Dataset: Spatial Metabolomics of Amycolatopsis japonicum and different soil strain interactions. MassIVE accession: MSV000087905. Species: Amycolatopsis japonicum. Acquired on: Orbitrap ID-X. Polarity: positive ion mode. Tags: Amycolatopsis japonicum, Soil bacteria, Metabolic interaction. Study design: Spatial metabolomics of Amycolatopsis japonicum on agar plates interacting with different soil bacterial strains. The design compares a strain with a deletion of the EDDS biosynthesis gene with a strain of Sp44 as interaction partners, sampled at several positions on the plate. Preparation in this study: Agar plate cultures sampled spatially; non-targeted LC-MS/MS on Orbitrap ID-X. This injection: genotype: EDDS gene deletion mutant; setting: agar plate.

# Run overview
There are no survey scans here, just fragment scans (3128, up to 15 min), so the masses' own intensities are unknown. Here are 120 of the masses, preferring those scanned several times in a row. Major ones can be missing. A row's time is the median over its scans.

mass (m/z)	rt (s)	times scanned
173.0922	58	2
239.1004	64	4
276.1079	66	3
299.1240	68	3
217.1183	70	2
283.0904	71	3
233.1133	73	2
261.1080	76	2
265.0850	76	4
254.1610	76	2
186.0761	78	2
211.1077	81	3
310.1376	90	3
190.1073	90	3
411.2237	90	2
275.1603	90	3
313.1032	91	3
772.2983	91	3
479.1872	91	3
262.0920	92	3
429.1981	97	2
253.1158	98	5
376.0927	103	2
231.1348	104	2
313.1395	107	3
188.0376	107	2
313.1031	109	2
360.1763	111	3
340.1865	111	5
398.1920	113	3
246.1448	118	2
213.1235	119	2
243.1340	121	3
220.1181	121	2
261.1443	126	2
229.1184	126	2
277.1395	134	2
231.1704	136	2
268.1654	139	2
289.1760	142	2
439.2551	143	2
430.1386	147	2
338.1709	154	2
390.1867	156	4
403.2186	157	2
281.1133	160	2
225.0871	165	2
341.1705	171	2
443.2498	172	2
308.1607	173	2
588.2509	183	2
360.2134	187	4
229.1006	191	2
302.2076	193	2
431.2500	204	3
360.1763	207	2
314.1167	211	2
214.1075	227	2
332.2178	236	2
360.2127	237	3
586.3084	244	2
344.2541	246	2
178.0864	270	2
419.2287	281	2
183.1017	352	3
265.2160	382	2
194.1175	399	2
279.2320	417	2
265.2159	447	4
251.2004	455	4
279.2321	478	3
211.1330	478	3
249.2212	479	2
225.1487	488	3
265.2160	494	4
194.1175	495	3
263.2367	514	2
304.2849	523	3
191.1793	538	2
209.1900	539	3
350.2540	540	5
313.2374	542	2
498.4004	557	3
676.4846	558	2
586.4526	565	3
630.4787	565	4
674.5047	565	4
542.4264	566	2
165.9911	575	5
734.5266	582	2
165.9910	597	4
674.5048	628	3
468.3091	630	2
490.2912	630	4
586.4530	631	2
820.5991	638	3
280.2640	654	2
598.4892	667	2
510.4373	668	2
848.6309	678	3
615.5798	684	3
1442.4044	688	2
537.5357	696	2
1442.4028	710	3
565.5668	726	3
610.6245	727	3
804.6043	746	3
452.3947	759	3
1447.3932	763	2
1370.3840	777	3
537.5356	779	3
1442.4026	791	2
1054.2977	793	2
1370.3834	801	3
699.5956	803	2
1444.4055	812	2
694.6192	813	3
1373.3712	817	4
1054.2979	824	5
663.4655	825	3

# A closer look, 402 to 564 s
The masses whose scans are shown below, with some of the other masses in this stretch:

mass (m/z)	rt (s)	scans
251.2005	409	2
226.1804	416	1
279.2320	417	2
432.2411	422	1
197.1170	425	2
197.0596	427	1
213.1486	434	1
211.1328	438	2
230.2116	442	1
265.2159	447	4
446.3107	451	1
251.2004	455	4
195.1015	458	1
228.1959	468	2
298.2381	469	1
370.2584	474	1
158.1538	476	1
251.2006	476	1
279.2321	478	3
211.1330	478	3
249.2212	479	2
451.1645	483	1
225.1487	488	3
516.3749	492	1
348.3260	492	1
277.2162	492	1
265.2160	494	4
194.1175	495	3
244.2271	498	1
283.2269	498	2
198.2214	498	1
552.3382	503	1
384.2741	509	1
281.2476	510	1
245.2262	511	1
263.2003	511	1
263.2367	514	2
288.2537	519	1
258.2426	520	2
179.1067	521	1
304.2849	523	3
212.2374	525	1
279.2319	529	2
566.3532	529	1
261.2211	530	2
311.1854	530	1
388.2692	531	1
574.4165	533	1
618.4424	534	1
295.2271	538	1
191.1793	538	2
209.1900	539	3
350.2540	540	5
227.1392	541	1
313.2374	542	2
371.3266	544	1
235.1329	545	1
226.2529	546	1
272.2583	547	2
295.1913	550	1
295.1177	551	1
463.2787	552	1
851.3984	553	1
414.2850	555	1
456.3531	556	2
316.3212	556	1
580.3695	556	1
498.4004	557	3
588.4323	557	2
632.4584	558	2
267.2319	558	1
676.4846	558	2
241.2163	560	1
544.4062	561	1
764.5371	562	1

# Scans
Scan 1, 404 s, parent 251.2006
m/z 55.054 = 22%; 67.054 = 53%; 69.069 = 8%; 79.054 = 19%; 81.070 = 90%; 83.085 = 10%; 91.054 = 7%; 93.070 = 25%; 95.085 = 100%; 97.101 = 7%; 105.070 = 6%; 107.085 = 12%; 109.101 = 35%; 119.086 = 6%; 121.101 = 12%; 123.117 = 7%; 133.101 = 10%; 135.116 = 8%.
The ion is C16H27O2+. Class: Fatty Acyls.
Annotated peaks: 55.054 = C4H7+; 67.054 = C5H7+; 69.069 = C5H9+; 79.054 = C6H7+; 81.070 = C6H9+; 83.085 = C6H11+; 91.054 = C7H7+; 93.070 = C7H9+; 95.085 = C7H11+; 97.101 = C7H13+; 105.070 = C8H9+; 107.085 = C8H11+; 109.101 = C8H13+; 119.086 = C9H11+; 121.101 = C9H13+; 123.117 = C9H15+; 133.101 = C10H13+; 135.116 = C10H15+

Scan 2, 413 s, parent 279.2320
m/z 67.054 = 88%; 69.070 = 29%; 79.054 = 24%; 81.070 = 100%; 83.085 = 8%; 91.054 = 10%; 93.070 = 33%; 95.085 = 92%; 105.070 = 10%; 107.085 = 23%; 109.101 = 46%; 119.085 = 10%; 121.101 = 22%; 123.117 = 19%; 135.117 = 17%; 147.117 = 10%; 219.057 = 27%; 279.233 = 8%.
The ion is C18H31O2+. Class: Fatty Acyls.
Annotated peaks: 67.054 = C5H7+; 69.070 = C5H9+; 79.054 = C6H7+; 81.070 = C6H9+; 83.085 = C6H11+; 91.054 = C7H7+; 93.070 = C7H9+; 95.085 = C7H11+; 105.070 = C8H9+; 107.085 = C8H11+; 109.101 = C8H13+; 119.085 = C9H11+; 121.101 = C9H13+; 123.117 = C9H15+; 135.117 = C10H15+; 147.117 = C11H15+; 279.233 = C18H31O2+ (precursor)

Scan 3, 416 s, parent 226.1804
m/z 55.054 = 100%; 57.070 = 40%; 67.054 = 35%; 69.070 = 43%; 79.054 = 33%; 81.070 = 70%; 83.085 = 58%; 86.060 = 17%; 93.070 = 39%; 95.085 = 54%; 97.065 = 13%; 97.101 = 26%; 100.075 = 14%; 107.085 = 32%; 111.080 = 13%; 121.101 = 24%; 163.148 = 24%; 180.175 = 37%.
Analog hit: FA 13:1;O2 | [M+H-H2O]+ | delta -0.9840 | +HN -O. Ion formula C13H24NO2+. Likely change: O replaced by NH (such as acid to amide). Treat the relationship as a lead only.
Annotated peaks: 55.054 = C4H7+; 57.070 = C4H9+; 67.054 = C5H7+; 69.070 = C5H9+; 79.054 = C6H7+; 81.070 = C6H9+; 83.085 = C6H11+; 93.070 = C7H9+; 95.085 = C7H11+; 97.065 = C6H9O+; 97.101 = C7H13+; 100.075 = C5H10NO+; 107.085 = C8H11+; 111.080 = C7H11O+; 121.101 = C9H13+; 163.148 = C12H19+ (loss of CH5NO2); 180.175 = C12H22N+ (loss of CH2O2)

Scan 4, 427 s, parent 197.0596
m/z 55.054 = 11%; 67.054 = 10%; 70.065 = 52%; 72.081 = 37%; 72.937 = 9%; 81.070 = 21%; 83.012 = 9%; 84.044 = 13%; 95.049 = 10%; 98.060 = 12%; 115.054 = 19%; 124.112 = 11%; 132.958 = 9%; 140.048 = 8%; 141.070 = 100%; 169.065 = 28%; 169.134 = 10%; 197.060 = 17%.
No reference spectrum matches. Formula: undetermined. Neutral losses: CO to 169.065. Small ions: 141.070 C11H9+, 115.054 C9H7+, 72.081 C4H10N+, 70.065 C4H8N+, 55.054 C4H7+.

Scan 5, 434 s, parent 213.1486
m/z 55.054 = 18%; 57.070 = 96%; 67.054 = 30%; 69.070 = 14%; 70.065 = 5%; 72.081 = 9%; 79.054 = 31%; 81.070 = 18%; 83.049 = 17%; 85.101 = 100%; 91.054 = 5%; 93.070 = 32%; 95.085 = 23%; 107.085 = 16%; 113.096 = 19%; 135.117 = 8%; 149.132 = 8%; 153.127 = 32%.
The ion is C12H21O3+.
Annotated peaks: 55.054 = C4H7+; 57.070 = C4H9+; 67.054 = C5H7+; 69.070 = C5H9+; 79.054 = C6H7+; 81.070 = C6H9+; 83.049 = C5H7O+; 85.101 = C6H13+; 91.054 = C7H7+; 93.070 = C7H9+; 95.085 = C7H11+; 107.085 = C8H11+; 113.096 = C7H13O+; 135.117 = C10H15+ (loss of C2H6O3); 149.132 = C11H17+ (loss of CH2O2 + H2O); 153.127 = C10H17O+ (loss of C2H4O2)

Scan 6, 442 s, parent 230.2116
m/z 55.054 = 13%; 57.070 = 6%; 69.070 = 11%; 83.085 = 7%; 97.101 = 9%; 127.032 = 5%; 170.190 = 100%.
Likely formula C13H27NO2 ([M+H]+, ion C13H28NO2+). Class: Carboxylic acids and derivatives.
Annotated peaks: 55.054 = C4H7+; 57.070 = C4H9+; 69.070 = C5H9+; 83.085 = C6H11+; 97.101 = C7H13+; 170.190 = C11H24N+ (loss of C2H4O2)

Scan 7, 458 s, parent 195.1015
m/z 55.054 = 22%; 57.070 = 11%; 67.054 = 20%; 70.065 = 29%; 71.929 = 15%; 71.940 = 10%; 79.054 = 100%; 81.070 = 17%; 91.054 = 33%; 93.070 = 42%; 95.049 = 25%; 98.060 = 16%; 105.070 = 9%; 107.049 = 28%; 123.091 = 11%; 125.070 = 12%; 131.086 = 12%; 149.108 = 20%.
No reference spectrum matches. Formula: undetermined. Neutral losses: CH2O2 + H2O to 131.086. Small ions: 149.108 C9H13N2+, 131.086 C10H11+, 125.070 C6H9N2O+, 123.091 C7H11N2+, 107.049 C7H7O+, 105.070 C8H9+, 95.049 C6H7O+, 93.070 C7H9+, 91.054 C7H7+, 81.070 C6H9+, 79.054 C6H7+, 70.065 C4H8N+, 67.054 C5H7+, 57.070 C4H9+, 55.054 C4H7+.

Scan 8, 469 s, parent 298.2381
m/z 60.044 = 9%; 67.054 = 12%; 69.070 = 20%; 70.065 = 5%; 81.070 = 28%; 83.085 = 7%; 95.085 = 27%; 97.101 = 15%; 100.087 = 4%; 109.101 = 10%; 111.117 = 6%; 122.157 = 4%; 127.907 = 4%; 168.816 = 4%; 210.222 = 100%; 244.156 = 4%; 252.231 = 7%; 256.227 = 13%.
The ion is C17H32NO3+. Class: Carboxylic acids and derivatives.
Annotated peaks: 60.044 = C2H6NO+; 67.054 = C5H7+; 69.070 = C5H9+; 70.065 = C4H8N+; 81.070 = C6H9+; 83.085 = C6H11+; 95.085 = C7H11+; 97.101 = C7H13+; 109.101 = C8H13+; 111.117 = C8H15+; 210.222 = C14H28N+ (loss of C3H4O3); 252.231 = C16H30NO+ (loss of CH2O2); 256.227 = C15H30NO2+ (loss of C2H2O)

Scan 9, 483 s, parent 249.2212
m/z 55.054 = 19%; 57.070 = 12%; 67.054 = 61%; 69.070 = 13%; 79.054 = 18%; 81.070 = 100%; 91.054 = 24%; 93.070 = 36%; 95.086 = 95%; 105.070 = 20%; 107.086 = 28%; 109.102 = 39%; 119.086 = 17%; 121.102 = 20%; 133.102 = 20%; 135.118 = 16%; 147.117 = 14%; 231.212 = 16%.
The ion is C17H29O+.
Annotated peaks: 55.054 = C4H7+; 57.070 = C4H9+; 67.054 = C5H7+; 69.070 = C5H9+; 79.054 = C6H7+; 81.070 = C6H9+; 91.054 = C7H7+; 93.070 = C7H9+; 95.086 = C7H11+; 105.070 = C8H9+; 107.086 = C8H11+; 109.102 = C8H13+; 119.086 = C9H11+; 121.102 = C9H13+; 133.102 = C10H13+; 135.118 = C10H15+; 147.117 = C11H15+

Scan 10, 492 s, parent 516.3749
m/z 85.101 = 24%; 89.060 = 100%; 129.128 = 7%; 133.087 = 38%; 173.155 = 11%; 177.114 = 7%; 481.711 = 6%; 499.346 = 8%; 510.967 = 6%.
Likely formula C24H50O10 ([M+NH4]+, ion C24H54NO10+). Class: Organooxygen compounds.
Ranked candidates for C24H50O10 [M+NH4]+: CCCCCCOCCOCCOCCOCCOCCOCCOCCOCCOCCO (47%); CCC(C)CCOCCOCCOCCOCCOCCOCCOCCOCCOCCO (in silico) (3%); something else (50%)
Annotated peaks: 85.101 = C6H13+; 89.060 = C4H9O2+; 129.128 = C8H17O+; 133.087 = C6H13O3+; 499.346 = C24H51O10+ (loss of NH3)

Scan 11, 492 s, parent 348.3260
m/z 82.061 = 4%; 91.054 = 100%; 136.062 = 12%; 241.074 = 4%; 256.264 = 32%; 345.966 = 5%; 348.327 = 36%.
The ion is C23H42NO+. Class: Benzene and substituted derivatives.
Annotated peaks: 91.054 = C7H7+; 256.264 = C16H34NO+ (loss of C7H8); 348.327 = C23H42NO+ (precursor)

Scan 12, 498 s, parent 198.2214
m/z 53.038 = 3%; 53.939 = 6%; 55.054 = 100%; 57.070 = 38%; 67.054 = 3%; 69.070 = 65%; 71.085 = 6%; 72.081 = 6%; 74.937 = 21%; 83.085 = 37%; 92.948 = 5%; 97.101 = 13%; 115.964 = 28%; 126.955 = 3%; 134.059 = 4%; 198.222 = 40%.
The ion is C13H28N+.
Annotated peaks: 55.054 = C4H7+; 57.070 = C4H9+; 69.070 = C5H9+; 71.085 = C5H11+; 72.081 = C4H10N+; 83.085 = C6H11+; 97.101 = C7H13+; 198.222 = C13H28N+ (precursor)

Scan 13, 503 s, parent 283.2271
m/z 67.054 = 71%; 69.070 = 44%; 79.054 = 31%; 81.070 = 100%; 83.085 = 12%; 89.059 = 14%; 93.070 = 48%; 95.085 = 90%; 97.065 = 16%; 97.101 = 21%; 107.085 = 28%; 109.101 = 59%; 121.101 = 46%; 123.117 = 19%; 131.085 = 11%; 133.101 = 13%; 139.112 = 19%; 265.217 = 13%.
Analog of FA 18:2;O; mass difference -14.0157, -CH2. So [M+H]+ of C17H30O3. Likely change: one CH2 fewer (demethylated form or lower homolog). The scaffold is a hypothesis.
Annotated peaks: 67.054 = C5H7+; 69.070 = C5H9+; 79.054 = C6H7+; 81.070 = C6H9+; 83.085 = C6H11+; 93.070 = C7H9+; 95.085 = C7H11+; 97.065 = C6H9O+; 97.101 = C7H13+; 107.085 = C8H11+; 109.101 = C8H13+; 121.101 = C9H13+; 123.117 = C9H15+; 131.085 = C10H11+; 133.101 = C10H13+; 139.112 = C9H15O+; 265.217 = C17H29O2+ (loss of H2O)

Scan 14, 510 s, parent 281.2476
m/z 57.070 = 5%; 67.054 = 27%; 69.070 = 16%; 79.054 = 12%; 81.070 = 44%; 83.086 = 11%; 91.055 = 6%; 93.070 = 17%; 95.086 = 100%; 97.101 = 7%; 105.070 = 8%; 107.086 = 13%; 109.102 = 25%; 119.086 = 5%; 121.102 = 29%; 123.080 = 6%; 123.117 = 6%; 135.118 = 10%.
Tentatively the lipid FA 18:1;O (C18H34O3, [M+H-H2O]+).
Annotated peaks: 57.070 = C4H9+; 67.054 = C5H7+; 69.070 = C5H9+; 79.054 = C6H7+; 81.070 = C6H9+; 83.086 = C6H11+; 91.055 = C7H7+; 93.070 = C7H9+; 95.086 = C7H11+; 97.101 = C7H13+; 105.070 = C8H9+; 107.086 = C8H11+; 109.102 = C8H13+; 119.086 = C9H11+; 121.102 = C9H13+; 123.080 = C8H11O+; 123.117 = C9H15+

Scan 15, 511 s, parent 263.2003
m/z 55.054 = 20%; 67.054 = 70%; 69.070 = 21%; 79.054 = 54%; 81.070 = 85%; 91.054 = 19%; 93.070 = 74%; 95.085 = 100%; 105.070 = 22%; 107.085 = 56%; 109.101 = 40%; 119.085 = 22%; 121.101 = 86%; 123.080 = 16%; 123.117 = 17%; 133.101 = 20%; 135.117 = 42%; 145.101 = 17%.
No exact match. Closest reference: FA 18:3;O ([M+H-H2O]+ 277.2162), shifted by -14.0157 (-CH2). That gives C17H27O2+.
Annotated peaks: 55.054 = C4H7+; 67.054 = C5H7+; 69.070 = C5H9+; 79.054 = C6H7+; 81.070 = C6H9+; 91.054 = C7H7+; 93.070 = C7H9+; 95.085 = C7H11+; 105.070 = C8H9+; 107.085 = C8H11+; 109.101 = C8H13+; 119.085 = C9H11+; 121.101 = C9H13+; 123.080 = C8H11O+; 123.117 = C9H15+; 133.101 = C10H13+; 135.117 = C10H15+; 145.101 = C11H13+

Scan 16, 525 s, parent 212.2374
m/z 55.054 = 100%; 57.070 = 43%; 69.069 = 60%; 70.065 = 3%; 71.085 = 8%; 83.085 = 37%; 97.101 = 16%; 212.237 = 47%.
The ion is C14H30N+.
Annotated peaks: 55.054 = C4H7+; 57.070 = C4H9+; 69.069 = C5H9+; 71.085 = C5H11+; 83.085 = C6H11+; 97.101 = C7H13+; 212.237 = C14H30N+ (precursor)

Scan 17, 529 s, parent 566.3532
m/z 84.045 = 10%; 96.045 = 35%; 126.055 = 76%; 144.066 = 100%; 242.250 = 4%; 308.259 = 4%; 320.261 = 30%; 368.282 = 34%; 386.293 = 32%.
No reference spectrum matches. Formula: undetermined. Small ions: 96.045 C5H6NO+, 84.045 C4H6NO+.

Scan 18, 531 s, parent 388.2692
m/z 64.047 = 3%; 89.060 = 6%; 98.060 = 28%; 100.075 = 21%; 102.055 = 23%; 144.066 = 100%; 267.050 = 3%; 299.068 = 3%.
Tentative composition C20H38NO6+.
Ranked candidates for C20H37NO6 [M+H]+: 3-hydroxytetradecanoyl L-2-aminoadipic acid, CCCCCCCCCCCC(O)CC(=O)NC(CCCC(=O)O)C(=O)O (in silico) (12%); something else (88%)
Annotated peaks: 89.060 = C4H9O2+; 98.060 = C5H8NO+; 100.075 = C5H10NO+; 102.055 = C4H8NO2+; 144.066 = C6H10NO3+

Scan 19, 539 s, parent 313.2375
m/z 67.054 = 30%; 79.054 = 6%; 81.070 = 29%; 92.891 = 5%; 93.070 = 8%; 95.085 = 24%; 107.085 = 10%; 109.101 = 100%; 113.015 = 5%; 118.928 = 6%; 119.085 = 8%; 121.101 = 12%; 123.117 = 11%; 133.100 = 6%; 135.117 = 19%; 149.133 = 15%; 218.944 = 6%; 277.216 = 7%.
Likely formula C18H32O4 ([M+H]+, ion C18H33O4+).
Annotated peaks: 67.054 = C5H7+; 79.054 = C6H7+; 81.070 = C6H9+; 93.070 = C7H9+; 95.085 = C7H11+; 107.085 = C8H11+; 109.101 = C8H13+; 119.085 = C9H11+; 121.101 = C9H13+; 123.117 = C9H15+; 133.100 = C10H13+; 135.117 = C10H15+; 149.133 = C11H17+; 277.216 = C18H29O2+ (loss of 2 H2O)

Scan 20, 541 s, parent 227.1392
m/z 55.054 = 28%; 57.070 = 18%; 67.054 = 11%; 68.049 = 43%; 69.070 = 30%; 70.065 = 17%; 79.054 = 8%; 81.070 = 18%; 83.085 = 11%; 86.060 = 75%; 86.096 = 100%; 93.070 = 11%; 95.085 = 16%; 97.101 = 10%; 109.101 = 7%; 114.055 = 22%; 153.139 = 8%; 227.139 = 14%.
[M+H]+ of C11H18N2O3; a weak lead is cyclo(L-Leu-L-4-Hyp), CC(C)CC1NC(=O)C2CC(O)CN2C1=O or something close to it. Class: Carboxylic acids and derivatives.
Ranked candidates for C11H18N2O3 [M+H]+: cyclo(L-Leu-L-4-Hyp), CC(C)CC1NC(=O)C2CC(O)CN2C1=O (7%); CC(C)CC1NC(=O)C2C(O)CCN2C1=O (6%); CCC(C)C1NC(=O)C2CC(O)CN2C1=O (5%); CCC(C)C1NC(=O)C2C(O)CCN2C1=O (5%); something else (77%)
Annotated peaks: 55.054 = C4H7+; 57.070 = C4H9+; 67.054 = C5H7+; 68.049 = C4H6N+; 69.070 = C5H9+; 70.065 = C4H8N+; 79.054 = C6H7+; 81.070 = C6H9+; 83.085 = C6H11+; 86.060 = C4H8NO+; 86.096 = C5H12N+; 93.070 = C7H9+; 95.085 = C7H11+; 97.101 = C7H13+; 109.101 = C8H13+; 114.055 = C5H8NO2+; 153.139 = C9H17N2+ (loss of C2H2O3); 227.139 = C11H19N2O3+ (precursor)

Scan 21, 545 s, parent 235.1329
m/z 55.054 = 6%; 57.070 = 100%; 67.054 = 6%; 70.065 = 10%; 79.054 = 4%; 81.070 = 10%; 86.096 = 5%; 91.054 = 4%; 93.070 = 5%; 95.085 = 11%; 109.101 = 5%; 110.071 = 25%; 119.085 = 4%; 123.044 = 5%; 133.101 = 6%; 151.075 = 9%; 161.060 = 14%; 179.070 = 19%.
The ion is best explained as C14H19O3+.
Annotated peaks: 55.054 = C4H7+; 57.070 = C4H9+; 67.054 = C5H7+; 79.054 = C6H7+; 81.070 = C6H9+; 91.054 = C7H7+; 93.070 = C7H9+; 95.085 = C7H11+; 109.101 = C8H13+; 123.044 = C7H7O2+; 133.101 = C10H13+; 151.075 = C9H11O2+ (loss of C5H8O); 161.060 = C10H9O2+ (loss of C4H10O); 179.070 = C10H11O3+ (loss of C4H8)

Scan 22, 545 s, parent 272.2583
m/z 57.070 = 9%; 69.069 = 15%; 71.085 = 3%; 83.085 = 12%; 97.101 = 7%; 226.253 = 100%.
The ion is C16H34NO2+. Class: Carboxylic acids and derivatives.
Annotated peaks: 57.070 = C4H9+; 69.069 = C5H9+; 83.085 = C6H11+; 97.101 = C7H13+; 226.253 = C15H32N+ (loss of CH2O2)

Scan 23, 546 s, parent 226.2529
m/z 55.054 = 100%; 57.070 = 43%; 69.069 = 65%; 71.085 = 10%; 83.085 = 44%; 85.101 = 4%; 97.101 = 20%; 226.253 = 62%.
The ion is C15H32N+.
Annotated peaks: 55.054 = C4H7+; 57.070 = C4H9+; 69.069 = C5H9+; 71.085 = C5H11+; 83.085 = C6H11+; 97.101 = C7H13+; 226.253 = C15H32N+ (precursor)

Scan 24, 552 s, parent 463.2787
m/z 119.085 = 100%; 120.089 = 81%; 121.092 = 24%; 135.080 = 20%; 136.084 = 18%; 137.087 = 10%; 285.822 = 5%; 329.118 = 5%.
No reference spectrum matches. Formula: undetermined. Small ions: 135.080 C9H11O+, 119.085 C9H11+.

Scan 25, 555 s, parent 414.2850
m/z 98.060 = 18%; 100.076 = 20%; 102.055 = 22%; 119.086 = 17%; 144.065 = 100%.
The ion is C22H40NO6+.
Annotated peaks: 98.060 = C5H8NO+; 100.076 = C5H10NO+; 102.055 = C4H8NO2+; 119.086 = C9H11+; 144.065 = C6H10NO3+

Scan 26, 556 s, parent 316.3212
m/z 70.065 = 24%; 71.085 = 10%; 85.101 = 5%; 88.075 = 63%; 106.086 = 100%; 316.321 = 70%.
The ion is C19H42NO2+.
Annotated peaks: 71.085 = C5H11+; 85.101 = C6H13+; 316.321 = C19H42NO2+ (precursor)

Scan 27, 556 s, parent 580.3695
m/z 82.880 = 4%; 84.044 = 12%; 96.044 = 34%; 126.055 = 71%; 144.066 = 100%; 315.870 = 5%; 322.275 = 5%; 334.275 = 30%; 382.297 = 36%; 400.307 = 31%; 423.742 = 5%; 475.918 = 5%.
Likely formula C28H53NO11 ([M+H]+, ion C28H54NO11+). Class: Organooxygen compounds.
Ranked candidates for C28H53NO11 [M+H]+: CCCCCCCCCCCCCCCC(=O)NC1C(OC2OC(CO)C(O)C(O)C2O)OC(CO)C(O)C1O (in silico) (9%); CCCCCCCCCCCCCCCC(=O)NC1C(O)OC(CO)C(OC2OC(CO)C(O)C(O)C2O)C1O (in silico) (7%); CCCCCCCCCCCCCCCC(=O)NC1C(OC2C(O)C(O)C(O)C(O)C2O)OC(CO)C(O)C1O (in silico) (3%); something else (81%)
Annotated peaks: 84.044 = C4H6NO+; 96.044 = C5H6NO+; 126.055 = C6H8NO2+; 144.066 = C6H10NO3+; 400.307 = C22H42NO5+

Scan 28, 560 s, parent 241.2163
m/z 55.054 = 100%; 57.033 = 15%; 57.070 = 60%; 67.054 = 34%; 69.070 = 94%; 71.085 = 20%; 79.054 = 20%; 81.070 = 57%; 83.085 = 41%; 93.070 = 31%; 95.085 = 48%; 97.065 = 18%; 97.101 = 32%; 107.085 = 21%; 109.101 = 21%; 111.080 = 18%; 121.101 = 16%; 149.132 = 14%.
The ion is C15H29O2+.
Annotated peaks: 55.054 = C4H7+; 57.033 = C3H5O+; 57.070 = C4H9+; 67.054 = C5H7+; 69.070 = C5H9+; 71.085 = C5H11+; 79.054 = C6H7+; 81.070 = C6H9+; 83.085 = C6H11+; 93.070 = C7H9+; 95.085 = C7H11+; 97.065 = C6H9O+; 97.101 = C7H13+; 107.085 = C8H11+; 109.101 = C8H13+; 111.080 = C7H11O+; 121.101 = C9H13+

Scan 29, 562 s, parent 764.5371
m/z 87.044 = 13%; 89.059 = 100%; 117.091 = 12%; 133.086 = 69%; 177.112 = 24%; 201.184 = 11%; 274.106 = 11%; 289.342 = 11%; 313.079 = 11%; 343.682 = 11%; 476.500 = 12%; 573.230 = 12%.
Tentative composition C36H78NO15+. Class: Organooxygen compounds.
Ranked candidates for C36H74O15 [M+NH4]+: CCCCCCCCOCCOCCOCCOCCOCCOCCOCCOCCOCCOCCOCCOCCOCCOCCO (43%); something else (57%)
Annotated peaks: 87.044 = C4H7O2+; 89.059 = C4H9O2+; 117.091 = C6H13O2+; 133.086 = C6H13O3+; 177.112 = C8H17O4+; 201.184 = C12H25O2+; 274.106 = C15H16NO4+

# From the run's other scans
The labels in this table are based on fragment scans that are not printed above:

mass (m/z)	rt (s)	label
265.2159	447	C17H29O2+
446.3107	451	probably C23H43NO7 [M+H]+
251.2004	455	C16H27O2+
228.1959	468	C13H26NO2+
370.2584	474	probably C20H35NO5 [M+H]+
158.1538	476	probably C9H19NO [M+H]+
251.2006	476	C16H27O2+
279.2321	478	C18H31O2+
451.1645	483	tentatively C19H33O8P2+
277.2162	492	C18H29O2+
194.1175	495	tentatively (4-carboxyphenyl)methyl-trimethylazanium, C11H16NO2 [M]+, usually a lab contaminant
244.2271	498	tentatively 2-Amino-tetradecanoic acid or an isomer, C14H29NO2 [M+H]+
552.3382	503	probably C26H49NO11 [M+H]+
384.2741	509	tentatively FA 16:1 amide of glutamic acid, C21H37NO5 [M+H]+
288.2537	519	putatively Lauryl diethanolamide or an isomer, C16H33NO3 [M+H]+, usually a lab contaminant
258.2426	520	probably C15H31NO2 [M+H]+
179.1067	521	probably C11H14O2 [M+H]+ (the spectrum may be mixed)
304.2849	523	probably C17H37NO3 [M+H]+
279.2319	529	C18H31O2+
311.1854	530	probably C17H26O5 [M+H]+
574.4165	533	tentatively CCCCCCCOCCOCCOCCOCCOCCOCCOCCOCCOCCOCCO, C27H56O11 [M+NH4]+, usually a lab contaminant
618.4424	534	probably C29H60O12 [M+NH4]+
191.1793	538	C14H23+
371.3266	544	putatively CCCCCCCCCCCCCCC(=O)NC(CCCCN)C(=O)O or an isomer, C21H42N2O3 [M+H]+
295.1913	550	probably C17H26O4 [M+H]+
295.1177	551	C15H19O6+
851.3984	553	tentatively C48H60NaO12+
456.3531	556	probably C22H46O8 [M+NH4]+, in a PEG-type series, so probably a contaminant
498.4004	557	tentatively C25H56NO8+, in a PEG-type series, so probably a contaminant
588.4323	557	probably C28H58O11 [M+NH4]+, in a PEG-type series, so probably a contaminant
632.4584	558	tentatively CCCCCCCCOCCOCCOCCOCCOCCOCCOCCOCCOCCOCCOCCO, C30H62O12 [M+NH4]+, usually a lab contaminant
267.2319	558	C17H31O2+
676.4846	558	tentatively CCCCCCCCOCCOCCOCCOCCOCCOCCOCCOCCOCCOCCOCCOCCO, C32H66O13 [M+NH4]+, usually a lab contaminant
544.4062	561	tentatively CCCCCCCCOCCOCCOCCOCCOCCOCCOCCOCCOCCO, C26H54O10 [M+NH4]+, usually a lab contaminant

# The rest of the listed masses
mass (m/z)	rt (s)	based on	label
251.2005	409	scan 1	C16H27O2+
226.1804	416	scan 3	C13H24NO2+
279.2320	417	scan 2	C18H31O2+
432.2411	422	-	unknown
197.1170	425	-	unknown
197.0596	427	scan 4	unknown
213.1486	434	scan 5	C12H21O3+
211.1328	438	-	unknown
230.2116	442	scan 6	probably C13H27NO2 [M+H]+
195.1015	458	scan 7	unknown
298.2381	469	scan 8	C17H32NO3+
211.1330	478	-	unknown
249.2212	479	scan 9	C17H29O+
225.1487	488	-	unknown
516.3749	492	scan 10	probably C24H50O10 [M+NH4]+
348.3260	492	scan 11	C23H42NO+
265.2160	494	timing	probably [M+H-H2O]+ of the molecule that gives 283.2269 (C17H30O3)
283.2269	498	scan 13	probably C17H30O3 [M+H]+
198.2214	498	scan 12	C13H28N+
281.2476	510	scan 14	tentatively FA 18:1;O, C18H34O3 [M+H-H2O]+
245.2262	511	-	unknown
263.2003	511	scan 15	C17H27O2+
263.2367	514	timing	probably [M+H-2H2O]+ of the molecule that gives 281.2476 (tentatively FA 18:1;O)
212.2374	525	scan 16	C14H30N+
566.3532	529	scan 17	unknown
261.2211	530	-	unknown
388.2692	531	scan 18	tentatively C20H38NO6+
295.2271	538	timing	probably [M+H-H2O]+ of the molecule that gives 313.2374 (C18H32O4)
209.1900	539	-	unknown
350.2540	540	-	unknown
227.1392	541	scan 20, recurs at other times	tentatively cyclo(L-Leu-L-4-Hyp) or an isomer, C11H18N2O3 [M+H]+ (perhaps background, or a peak's tail)
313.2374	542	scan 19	probably C18H32O4 [M+H]+
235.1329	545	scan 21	C14H19O3+
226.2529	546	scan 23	C15H32N+
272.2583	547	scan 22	C16H34NO2+
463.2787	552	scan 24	unknown
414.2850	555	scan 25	C22H40NO6+
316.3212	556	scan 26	C19H42NO2+
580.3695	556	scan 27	probably C28H53NO11 [M+H]+
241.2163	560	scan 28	C15H29O2+
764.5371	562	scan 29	tentatively C36H78NO15+, in a PEG-type series, so probably a contaminant

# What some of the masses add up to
- At 498 s, 2 masses probably come from one molecule, C17H30O3: 283.2269 [M+H]+ and 265.2160 [M+H-H2O]+.
- At 510 s, 2 masses probably come from one molecule, tentatively FA 18:1;O (C18H34O3): 281.2476 [M+H-H2O]+ and 263.2367 [M+H-2H2O]+.
- At 542 s, 2 masses probably come from one molecule, C18H32O4: 313.2374 [M+H]+ and 295.2271 [M+H-H2O]+.